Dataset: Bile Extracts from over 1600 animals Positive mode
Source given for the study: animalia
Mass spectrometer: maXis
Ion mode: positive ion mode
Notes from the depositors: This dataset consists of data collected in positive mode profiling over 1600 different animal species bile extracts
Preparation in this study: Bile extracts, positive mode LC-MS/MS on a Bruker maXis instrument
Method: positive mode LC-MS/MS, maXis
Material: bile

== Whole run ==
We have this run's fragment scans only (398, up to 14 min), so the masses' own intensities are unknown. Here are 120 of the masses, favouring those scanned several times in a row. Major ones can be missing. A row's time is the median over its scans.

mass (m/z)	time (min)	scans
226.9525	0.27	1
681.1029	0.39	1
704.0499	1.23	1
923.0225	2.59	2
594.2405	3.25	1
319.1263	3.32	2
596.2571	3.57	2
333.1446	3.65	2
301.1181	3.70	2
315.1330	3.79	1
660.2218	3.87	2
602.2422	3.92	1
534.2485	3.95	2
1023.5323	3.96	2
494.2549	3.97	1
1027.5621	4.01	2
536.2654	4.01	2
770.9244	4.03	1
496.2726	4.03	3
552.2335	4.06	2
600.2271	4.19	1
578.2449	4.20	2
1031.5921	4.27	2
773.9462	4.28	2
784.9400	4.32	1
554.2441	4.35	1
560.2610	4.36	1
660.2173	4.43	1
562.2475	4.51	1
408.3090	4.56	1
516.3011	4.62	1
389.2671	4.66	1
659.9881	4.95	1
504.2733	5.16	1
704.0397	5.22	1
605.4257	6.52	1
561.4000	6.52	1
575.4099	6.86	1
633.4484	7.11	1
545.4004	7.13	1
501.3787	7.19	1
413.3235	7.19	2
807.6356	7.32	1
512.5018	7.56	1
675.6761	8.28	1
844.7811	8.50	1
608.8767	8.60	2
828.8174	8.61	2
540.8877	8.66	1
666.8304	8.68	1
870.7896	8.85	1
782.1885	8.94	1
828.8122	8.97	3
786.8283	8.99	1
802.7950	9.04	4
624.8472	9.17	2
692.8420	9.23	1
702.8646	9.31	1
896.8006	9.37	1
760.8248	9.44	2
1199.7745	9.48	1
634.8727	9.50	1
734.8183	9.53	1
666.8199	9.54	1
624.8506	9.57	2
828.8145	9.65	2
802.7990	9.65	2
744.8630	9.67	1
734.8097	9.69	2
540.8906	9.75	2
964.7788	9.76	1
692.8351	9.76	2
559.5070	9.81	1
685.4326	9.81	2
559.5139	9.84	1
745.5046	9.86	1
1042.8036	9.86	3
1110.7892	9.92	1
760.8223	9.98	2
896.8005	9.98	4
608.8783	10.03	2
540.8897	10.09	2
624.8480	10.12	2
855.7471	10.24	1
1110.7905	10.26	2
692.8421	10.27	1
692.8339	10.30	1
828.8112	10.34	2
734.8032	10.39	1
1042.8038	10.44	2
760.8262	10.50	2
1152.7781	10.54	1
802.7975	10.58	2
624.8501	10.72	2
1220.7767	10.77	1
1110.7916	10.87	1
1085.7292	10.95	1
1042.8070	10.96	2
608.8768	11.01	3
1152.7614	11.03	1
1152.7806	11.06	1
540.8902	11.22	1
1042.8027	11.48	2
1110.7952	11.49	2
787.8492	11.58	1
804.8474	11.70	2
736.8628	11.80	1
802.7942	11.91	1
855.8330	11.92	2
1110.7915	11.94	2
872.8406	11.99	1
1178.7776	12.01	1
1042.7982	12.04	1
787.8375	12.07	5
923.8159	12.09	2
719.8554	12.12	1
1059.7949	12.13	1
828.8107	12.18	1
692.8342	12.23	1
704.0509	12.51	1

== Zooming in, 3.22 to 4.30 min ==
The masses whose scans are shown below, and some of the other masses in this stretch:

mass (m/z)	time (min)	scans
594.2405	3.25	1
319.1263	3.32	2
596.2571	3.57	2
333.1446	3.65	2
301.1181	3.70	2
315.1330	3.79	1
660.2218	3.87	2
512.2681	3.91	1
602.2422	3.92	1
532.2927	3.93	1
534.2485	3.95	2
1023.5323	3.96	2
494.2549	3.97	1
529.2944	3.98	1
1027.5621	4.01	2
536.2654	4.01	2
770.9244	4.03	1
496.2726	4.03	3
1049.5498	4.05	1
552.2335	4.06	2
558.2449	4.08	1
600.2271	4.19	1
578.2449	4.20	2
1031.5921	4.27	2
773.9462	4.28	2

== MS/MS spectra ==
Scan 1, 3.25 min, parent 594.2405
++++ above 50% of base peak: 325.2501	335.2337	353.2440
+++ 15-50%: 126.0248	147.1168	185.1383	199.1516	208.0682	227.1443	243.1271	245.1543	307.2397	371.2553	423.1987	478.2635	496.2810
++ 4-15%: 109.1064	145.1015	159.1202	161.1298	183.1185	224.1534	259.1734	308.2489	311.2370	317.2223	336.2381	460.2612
Tentative composition C26H44NO10S2+. Confidence 0.56. Class: Steroids and steroid derivatives.
Candidates for C26H43NO10S2 [M+H]+, with the chance of each: Taurocholenate sulfate, CC(C=CC(=O)NCCS(=O)(=O)O)C1CCC2C3C(O)CC4CC(OS(=O)(=O)O)CCC4(C)C3CC(O)C12C, p=0.34 | other, p=0.66
Peaks: 145.1015 C11H13+ | 147.1168 C11H15+ | 159.1202 C9H19S+ | 183.1185 C11H19S+ | 199.1516 C12H23S+ | 259.1734 C14H27O2S+ | 307.2397 C23H31+ | 325.2501 C23H33O+ | 335.2337 C24H31O+ | 353.2440 C24H33O2+ | 371.2553 C24H35O3+

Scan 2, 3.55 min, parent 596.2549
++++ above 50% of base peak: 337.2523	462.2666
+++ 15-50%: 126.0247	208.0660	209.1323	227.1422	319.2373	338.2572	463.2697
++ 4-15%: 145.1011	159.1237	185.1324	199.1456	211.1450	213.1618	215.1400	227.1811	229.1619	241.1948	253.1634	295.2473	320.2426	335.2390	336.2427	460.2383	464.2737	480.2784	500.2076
[M+H]+ of C26H45NO10S2; a weak lead is 3-Sulfocholyltaurine, CC(CCC(=O)NCCS(=O)(=O)O)C1CCC2C3C(O)CC4CC(OS(=O)(=O)O)CCC4(C)C3CC(O)C12C or something close to it. Confidence 0.52. Class: Steroids and steroid derivatives.
Candidates for C26H45NO10S2 [M+H]+, with the chance of each: 3-Sulfocholyltaurine, CC(CCC(=O)NCCS(=O)(=O)O)C1CCC2C3C(O)CC4CC(OS(=O)(=O)O)CCC4(C)C3CC(O)C12C, p=0.40 | CC(CCC(=O)NCCS(=O)(=O)O)C1CCC2C3C(OS(=O)(=O)O)CC4CC(O)CCC4(C)C3CC(O)C12C, p=0.13 | CC(CCC(=O)NCCS(=O)(=O)O)C1CCC2C3C(OS(=O)(=O)O)C(O)C4CC(O)CCC4(C)C3CCC12C, p=0.06 | other, p=0.41
Peaks: 145.1011 C11H13+ | 185.1324 C14H17+ | 209.1323 C16H17+ | 213.1618 C16H21+ | 227.1422 C16H19O+ | 229.1619 C13H25OS+ | 241.1948 C18H25+ | 295.2473 C19H35S+

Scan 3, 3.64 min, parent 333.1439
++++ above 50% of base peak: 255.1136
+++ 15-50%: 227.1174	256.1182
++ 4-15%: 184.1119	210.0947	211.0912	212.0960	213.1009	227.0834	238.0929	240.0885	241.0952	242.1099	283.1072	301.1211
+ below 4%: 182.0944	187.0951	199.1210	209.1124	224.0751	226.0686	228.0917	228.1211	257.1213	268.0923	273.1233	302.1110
Ion C17H21N2O5+, likely [M+H]+ of C17H20N2O5; structure open. Confidence 0.88.
Peaks: 184.1119 C13H14N+ (loss of C4H7NO5) | 213.1009 C13H13N2O+ (loss of C4H8O4) | 227.1174 C14H15N2O+ (loss of C3H6O4) | 241.0952 C14H13N2O2+ (loss of C3H8O3) | 255.1136 C15H15N2O2+ (loss of C2H6O3) | 283.1072 C16H15N2O3+

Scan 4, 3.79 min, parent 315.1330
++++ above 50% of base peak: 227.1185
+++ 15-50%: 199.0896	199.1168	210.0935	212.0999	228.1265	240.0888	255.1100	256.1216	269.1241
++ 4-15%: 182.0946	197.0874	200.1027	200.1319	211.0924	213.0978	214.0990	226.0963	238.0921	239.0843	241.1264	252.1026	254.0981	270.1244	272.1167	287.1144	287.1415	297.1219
Ion C17H19N2O4+, likely [M+H]+ of C17H18N2O4; structure open. Confidence 0.87.
Peaks: 182.0946 C13H12N+ (loss of C4H7NO4) | 227.1185 C14H15N2O+ (loss of C3H4O3) | 252.1026 C16H14NO2+ (loss of CH5NO2) | 255.1100 C15H15N2O2+ (loss of C2H4O2) | 297.1219 C17H17N2O3+ (loss of H2O)

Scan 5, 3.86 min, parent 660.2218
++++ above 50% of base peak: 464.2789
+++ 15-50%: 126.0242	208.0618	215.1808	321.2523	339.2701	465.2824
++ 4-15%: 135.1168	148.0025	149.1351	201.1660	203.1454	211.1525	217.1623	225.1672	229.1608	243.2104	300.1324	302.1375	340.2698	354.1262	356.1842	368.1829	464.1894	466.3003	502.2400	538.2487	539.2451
Ion C26H46NO12S3+, likely [M+H]+ of C26H45NO12S3; structure open. Confidence 0.86.
Candidates for C26H45NO12S3 [M+H]+, with the chance of each: CC(CCC(=O)NCCS(=O)(=O)O)C1CCC2C3CCC4CC(OS(=O)(=O)O)CCC4(C)C3CC(OS(=O)(=O)O)C12C (in silico), p=0.13 | other, p=0.87
Peaks: 135.1168 C10H15+ | 201.1660 C12H25S+ | 203.1454 C11H23OS+ | 211.1525 C13H23S+ | 217.1623 C12H25OS+ | 225.1672 C14H25S+ | 229.1608 C13H25OS+ | 243.2104 C18H27+ | 302.1375 C17H20NO4+ | 356.1842 C21H26NO4+ | 464.1894 C24H34NO4S2+ | 538.2487 C24H44NO8S2+ (loss of C2H2O4S)

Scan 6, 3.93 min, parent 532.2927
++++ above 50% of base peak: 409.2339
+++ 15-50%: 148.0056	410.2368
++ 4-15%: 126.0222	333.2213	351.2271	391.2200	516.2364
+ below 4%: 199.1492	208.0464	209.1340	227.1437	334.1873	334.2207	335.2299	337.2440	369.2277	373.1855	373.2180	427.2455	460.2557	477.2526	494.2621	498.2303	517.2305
Tentative composition C26H46NO8S+. This scan alone may not settle the call. Much of the strong signal is not assigned to this ion.

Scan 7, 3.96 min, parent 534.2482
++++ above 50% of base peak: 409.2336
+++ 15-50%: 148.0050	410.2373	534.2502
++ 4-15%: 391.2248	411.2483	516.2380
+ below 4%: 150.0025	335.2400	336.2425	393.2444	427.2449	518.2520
Level 3: related to the [M+Na]+ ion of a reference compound, CC(CCC(=O)NCCS(=O)(=O)O)C1CCC2C3C(O)CC4CC(=O)CCC4(C)C3CC(O)C12C, with -H2 (-2.0157 Da). So [M+Na]+ of C26H41NO7S. Probably two fewer hydrogens (one more ring or double bond); the site is not known. The link is tentative.
Peaks: 150.0025 C3H4NO6+ | 411.2483 C24H36NaO4+ (loss of C2H5NO3S) | 516.2380 C26H39NNaO6S+ (loss of H2O) | 534.2502 precursor

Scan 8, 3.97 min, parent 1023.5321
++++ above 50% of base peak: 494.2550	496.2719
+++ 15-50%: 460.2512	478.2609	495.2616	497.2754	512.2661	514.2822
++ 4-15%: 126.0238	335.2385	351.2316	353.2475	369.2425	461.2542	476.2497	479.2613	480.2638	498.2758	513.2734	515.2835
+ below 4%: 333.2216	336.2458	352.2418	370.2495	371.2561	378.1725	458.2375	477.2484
Appears at about the same time as scan 7, and together they fit one molecule, C26H41NO7S, as [M+Na]+ there and [2M+H]+ here. That would make the ion C52H83N2O14S2+.

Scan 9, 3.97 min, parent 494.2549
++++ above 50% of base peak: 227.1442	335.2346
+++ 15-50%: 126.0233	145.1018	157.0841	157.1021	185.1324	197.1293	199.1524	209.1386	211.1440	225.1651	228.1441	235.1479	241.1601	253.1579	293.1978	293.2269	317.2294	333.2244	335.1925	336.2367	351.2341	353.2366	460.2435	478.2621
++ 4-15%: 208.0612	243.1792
Tentative composition C26H40NO6S+. Confidence 0.87.
Peaks: 126.0233 C2H8NO3S+ | 145.1018 C11H13+ | 157.0841 C8H13O3+ | 157.1021 C12H13+ | 185.1324 C14H17+ | 199.1524 C12H23S+ | 208.0612 C10H10NO4+ | 209.1386 C9H21O5+ | 235.1479 C18H19+ | 243.1792 C14H27OS+ | 253.1579 C18H21O+ | 335.2346 C24H31O+

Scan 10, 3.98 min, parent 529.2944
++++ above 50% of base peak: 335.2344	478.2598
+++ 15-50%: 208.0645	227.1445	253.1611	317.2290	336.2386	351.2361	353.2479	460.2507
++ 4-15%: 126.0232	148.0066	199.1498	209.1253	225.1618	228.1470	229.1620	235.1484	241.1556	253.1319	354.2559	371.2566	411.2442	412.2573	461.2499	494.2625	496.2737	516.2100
Appears at about the same time as scan 7, and together they fit one molecule, C26H41NO7S, as [M+Na]+ there and [M+NH4]+ here. So this ion is probably C26H45N2O7S+.
Peaks: 126.0232 C2H8NO3S+ | 148.0066 C4H6NO3S+ | 208.0645 C7H14NO4S+ | 225.1618 C17H21+ | 229.1620 C13H25OS+ | 241.1556 C12H21N2O3+ | 253.1319 C16H17N2O+ | 253.1611 C15H25OS+ | 461.2499 C25H37N2O4S+

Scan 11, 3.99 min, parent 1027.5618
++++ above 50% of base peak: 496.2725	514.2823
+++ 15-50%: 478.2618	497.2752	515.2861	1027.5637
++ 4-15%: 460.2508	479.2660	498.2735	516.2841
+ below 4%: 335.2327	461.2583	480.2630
Composition C52H87N2O14S2+; not identified further. Confidence 0.99. Class: Steroids and steroid derivatives.

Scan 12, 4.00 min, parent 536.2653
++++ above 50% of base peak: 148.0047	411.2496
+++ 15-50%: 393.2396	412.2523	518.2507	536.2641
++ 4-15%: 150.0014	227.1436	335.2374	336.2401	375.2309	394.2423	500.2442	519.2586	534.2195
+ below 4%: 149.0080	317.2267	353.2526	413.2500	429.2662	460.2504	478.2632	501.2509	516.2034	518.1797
Composition C26H43NNaO7S+; not identified further. Confidence 0.99. Class: Steroids and steroid derivatives.
Peaks: 518.2507 C26H41NNaO6S+ (loss of H2O) | 536.2641 precursor

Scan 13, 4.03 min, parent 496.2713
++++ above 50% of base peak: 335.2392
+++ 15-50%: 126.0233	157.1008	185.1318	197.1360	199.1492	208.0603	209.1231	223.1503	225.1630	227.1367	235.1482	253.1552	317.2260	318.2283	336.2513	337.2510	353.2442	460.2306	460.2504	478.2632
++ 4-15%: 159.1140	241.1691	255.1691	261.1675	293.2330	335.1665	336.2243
Composition C26H42NO6S+; not identified further. Confidence 0.98. Class: Steroids and steroid derivatives.
Candidates, with the chance of each: 7-oxo-taurodeoxycholate, CC(CCC(=O)NCCS(=O)(=O)O)C1CCC2C3C(=O)CC4CC(O)CCC4(C)C3CC(O)C12C as [M+H-H2O]+, p=0.23 | CC(CCC(=O)NCCS(=O)(=O)O)C1CCC2C3=CCC4CC(O)CCC4(C)C3=CC(O)C21C as [M+H]+ (in silico), p=0.04 | other, p=0.73
Peaks: 157.1008 C12H13+ | 185.1318 C14H17+ | 197.1360 C12H21S+ | 208.0603 C10H10NO4+ | 223.1503 C14H23S+ | 225.1630 C17H21+ | 235.1482 C18H19+ | 293.2330 C15H33O5+ | 317.2260 C24H29+ | 318.2283 C16H32NO5+ (loss of C10H10OS) | 335.1665 C19H27O3S+ (loss of C7H15NO3) | 336.2513 C20H34NO3+ (loss of C6H8O3S) | 337.2510 C24H33O+ | 353.2442 C24H33O2+ | 460.2504 C26H38NO4S+ (loss of 2 H2O) | 478.2632 C26H40NO5S+ (loss of H2O)

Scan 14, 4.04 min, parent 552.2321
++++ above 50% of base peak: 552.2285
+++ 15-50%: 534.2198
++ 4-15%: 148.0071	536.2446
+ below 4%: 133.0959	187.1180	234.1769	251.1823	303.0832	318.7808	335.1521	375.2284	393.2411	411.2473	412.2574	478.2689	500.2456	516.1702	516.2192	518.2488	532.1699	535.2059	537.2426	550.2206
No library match. No confident formula. Precursor loses NH3 to 535.2059, H2O to 534.2198, H2S to 518.2488. Small ions: 133.0959 C5H13N2O2+.

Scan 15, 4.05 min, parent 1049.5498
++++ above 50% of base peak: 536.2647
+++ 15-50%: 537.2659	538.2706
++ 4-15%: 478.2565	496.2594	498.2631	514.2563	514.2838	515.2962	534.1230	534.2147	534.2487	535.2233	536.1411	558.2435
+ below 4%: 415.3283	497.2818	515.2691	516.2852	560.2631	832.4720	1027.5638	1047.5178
Composition C52H86N2NaO14S2+; not identified further. This scan alone may not settle the call. Much of the strong signal is not assigned to this ion.

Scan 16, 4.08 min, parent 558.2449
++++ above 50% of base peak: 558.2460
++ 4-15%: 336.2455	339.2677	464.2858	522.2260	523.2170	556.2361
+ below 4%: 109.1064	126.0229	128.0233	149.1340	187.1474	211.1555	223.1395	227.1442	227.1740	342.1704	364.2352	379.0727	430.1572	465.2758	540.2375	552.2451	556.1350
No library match. No confident formula. Precursor loses H2O to 540.2375, 2 H2O to 522.2260.

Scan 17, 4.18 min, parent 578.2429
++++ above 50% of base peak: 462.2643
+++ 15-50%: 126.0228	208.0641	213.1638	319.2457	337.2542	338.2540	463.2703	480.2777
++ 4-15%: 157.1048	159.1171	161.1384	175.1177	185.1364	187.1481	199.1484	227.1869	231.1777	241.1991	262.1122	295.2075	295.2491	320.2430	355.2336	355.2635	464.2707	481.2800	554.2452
[M+H-H2O]+ of C26H45NO10S2; a weak lead is 3-Sulfocholyltaurine, CC(CCC(=O)NCCS(=O)(=O)O)C1CCC2C3C(O)CC4CC(OS(=O)(=O)O)CCC4(C)C3CC(O)C12C or something close to it. Confidence 0.51. Class: Steroids and steroid derivatives.
Candidates, with the chance of each: 3-Sulfocholyltaurine, CC(CCC(=O)NCCS(=O)(=O)O)C1CCC2C3C(O)CC4CC(OS(=O)(=O)O)CCC4(C)C3CC(O)C12C as [M+H-H2O]+, p=0.21 | CC(CCC(=O)NCCS(=O)(=O)O)C1CCC2C3C(O)C=C4CC(OS(=O)(=O)O)CCC4(C)C3CCC12C as [M+H]+, p=0.06 | CC(CCC(=O)NCCS(=O)(=O)O)C1CCC2C3C(OS(=O)(=O)O)CC4CC(O)CCC4(C)C3CC(O)C12C as [M+H-H2O]+, p=0.05 | other, p=0.68
Peaks: 126.0228 C2H8NO3S+ | 157.1048 C9H17S+ | 159.1171 C12H15+ | 185.1364 C11H21S+ | 187.1481 C14H19+ | 199.1484 C15H19+ | 208.0641 C7H14NO4S+ | 213.1638 C16H21+ | 231.1777 C13H27OS+ | 241.1991 C15H29S+ | 262.1122 C11H20NO4S+ | 355.2336 C16H35O8+ | 480.2777 C26H42NO5S+ (loss of H2O4S)

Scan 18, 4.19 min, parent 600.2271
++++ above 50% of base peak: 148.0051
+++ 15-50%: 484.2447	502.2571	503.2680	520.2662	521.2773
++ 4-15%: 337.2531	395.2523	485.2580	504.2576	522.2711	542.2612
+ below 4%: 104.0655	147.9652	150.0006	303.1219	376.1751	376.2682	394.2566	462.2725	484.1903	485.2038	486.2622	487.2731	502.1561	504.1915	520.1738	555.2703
Ion C26H43NNaO9S2+, likely [M+Na]+ of C26H43NO9S2; structure open. Another ion of the same compound would help confirm this. Confidence 0.70.
Peaks: 395.2523 C24H36NaO3+ | 502.2571 C26H41NNaO5S+ (loss of H2O4S) | 503.2680 C25H43O8S+ (loss of CNNaOS) | 520.2662 C26H43NNaO6S+ (loss of SO3)

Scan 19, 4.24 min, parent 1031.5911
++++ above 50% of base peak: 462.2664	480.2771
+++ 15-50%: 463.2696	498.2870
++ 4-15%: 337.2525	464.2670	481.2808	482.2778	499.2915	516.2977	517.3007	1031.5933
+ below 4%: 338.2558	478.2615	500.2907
Composition C52H91N2O14S2+; not identified further. Confidence 1.00. Class: Steroids and steroid derivatives.

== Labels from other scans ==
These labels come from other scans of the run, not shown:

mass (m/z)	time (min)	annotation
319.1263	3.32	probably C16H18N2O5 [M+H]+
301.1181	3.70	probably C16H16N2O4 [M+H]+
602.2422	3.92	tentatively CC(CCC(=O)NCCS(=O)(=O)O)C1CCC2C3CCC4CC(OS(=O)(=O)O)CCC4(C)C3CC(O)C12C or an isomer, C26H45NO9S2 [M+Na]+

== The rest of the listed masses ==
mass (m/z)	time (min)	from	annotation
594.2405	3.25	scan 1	tentatively C26H44NO10S2+
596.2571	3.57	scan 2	tentatively 3-Sulfocholyltaurine or an isomer, C26H45NO10S2 [M+H]+
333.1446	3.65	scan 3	probably C17H20N2O5 [M+H]+
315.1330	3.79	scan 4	probably C17H18N2O4 [M+H]+
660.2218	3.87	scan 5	probably C26H45NO12S3 [M+H]+
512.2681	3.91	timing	probably [M+H]+ of the molecule that gives 534.2485 (C26H41NO7S)
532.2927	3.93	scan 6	tentatively C26H46NO8S+ (the spectrum may be mixed)
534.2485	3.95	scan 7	probably C26H41NO7S [M+Na]+
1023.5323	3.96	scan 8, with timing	probably [2M+H]+ of the molecule that gives 534.2485 (C26H41NO7S)
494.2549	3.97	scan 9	tentatively C26H40NO6S+
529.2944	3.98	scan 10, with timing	probably [M+NH4]+ of the molecule that gives 534.2485 (C26H41NO7S)
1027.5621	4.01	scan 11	C52H87N2O14S2+
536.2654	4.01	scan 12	C26H43NNaO7S+
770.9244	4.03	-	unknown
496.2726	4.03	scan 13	C26H42NO6S+
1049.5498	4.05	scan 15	probably C52H86N2NaO14S2+ (the spectrum may be mixed)
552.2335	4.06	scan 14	unknown
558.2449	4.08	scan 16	unknown
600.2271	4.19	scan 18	probably C26H43NO9S2 [M+Na]+
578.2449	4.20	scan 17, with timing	tentatively 3-Sulfocholyltaurine or an isomer, C26H45NO10S2 [M+H-H2O]+, though it may just be [M+H]+ of the molecule that gives 600.2271 (C26H43NO9S2)
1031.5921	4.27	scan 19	C52H91N2O14S2+
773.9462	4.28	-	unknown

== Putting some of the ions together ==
- At 3.95 min, 4 masses probably come from one molecule, C26H41NO7S: 534.2485 [M+Na]+, 512.2681 [M+H]+, 529.2944 [M+NH4]+ and 1023.5323 [2M+H]+.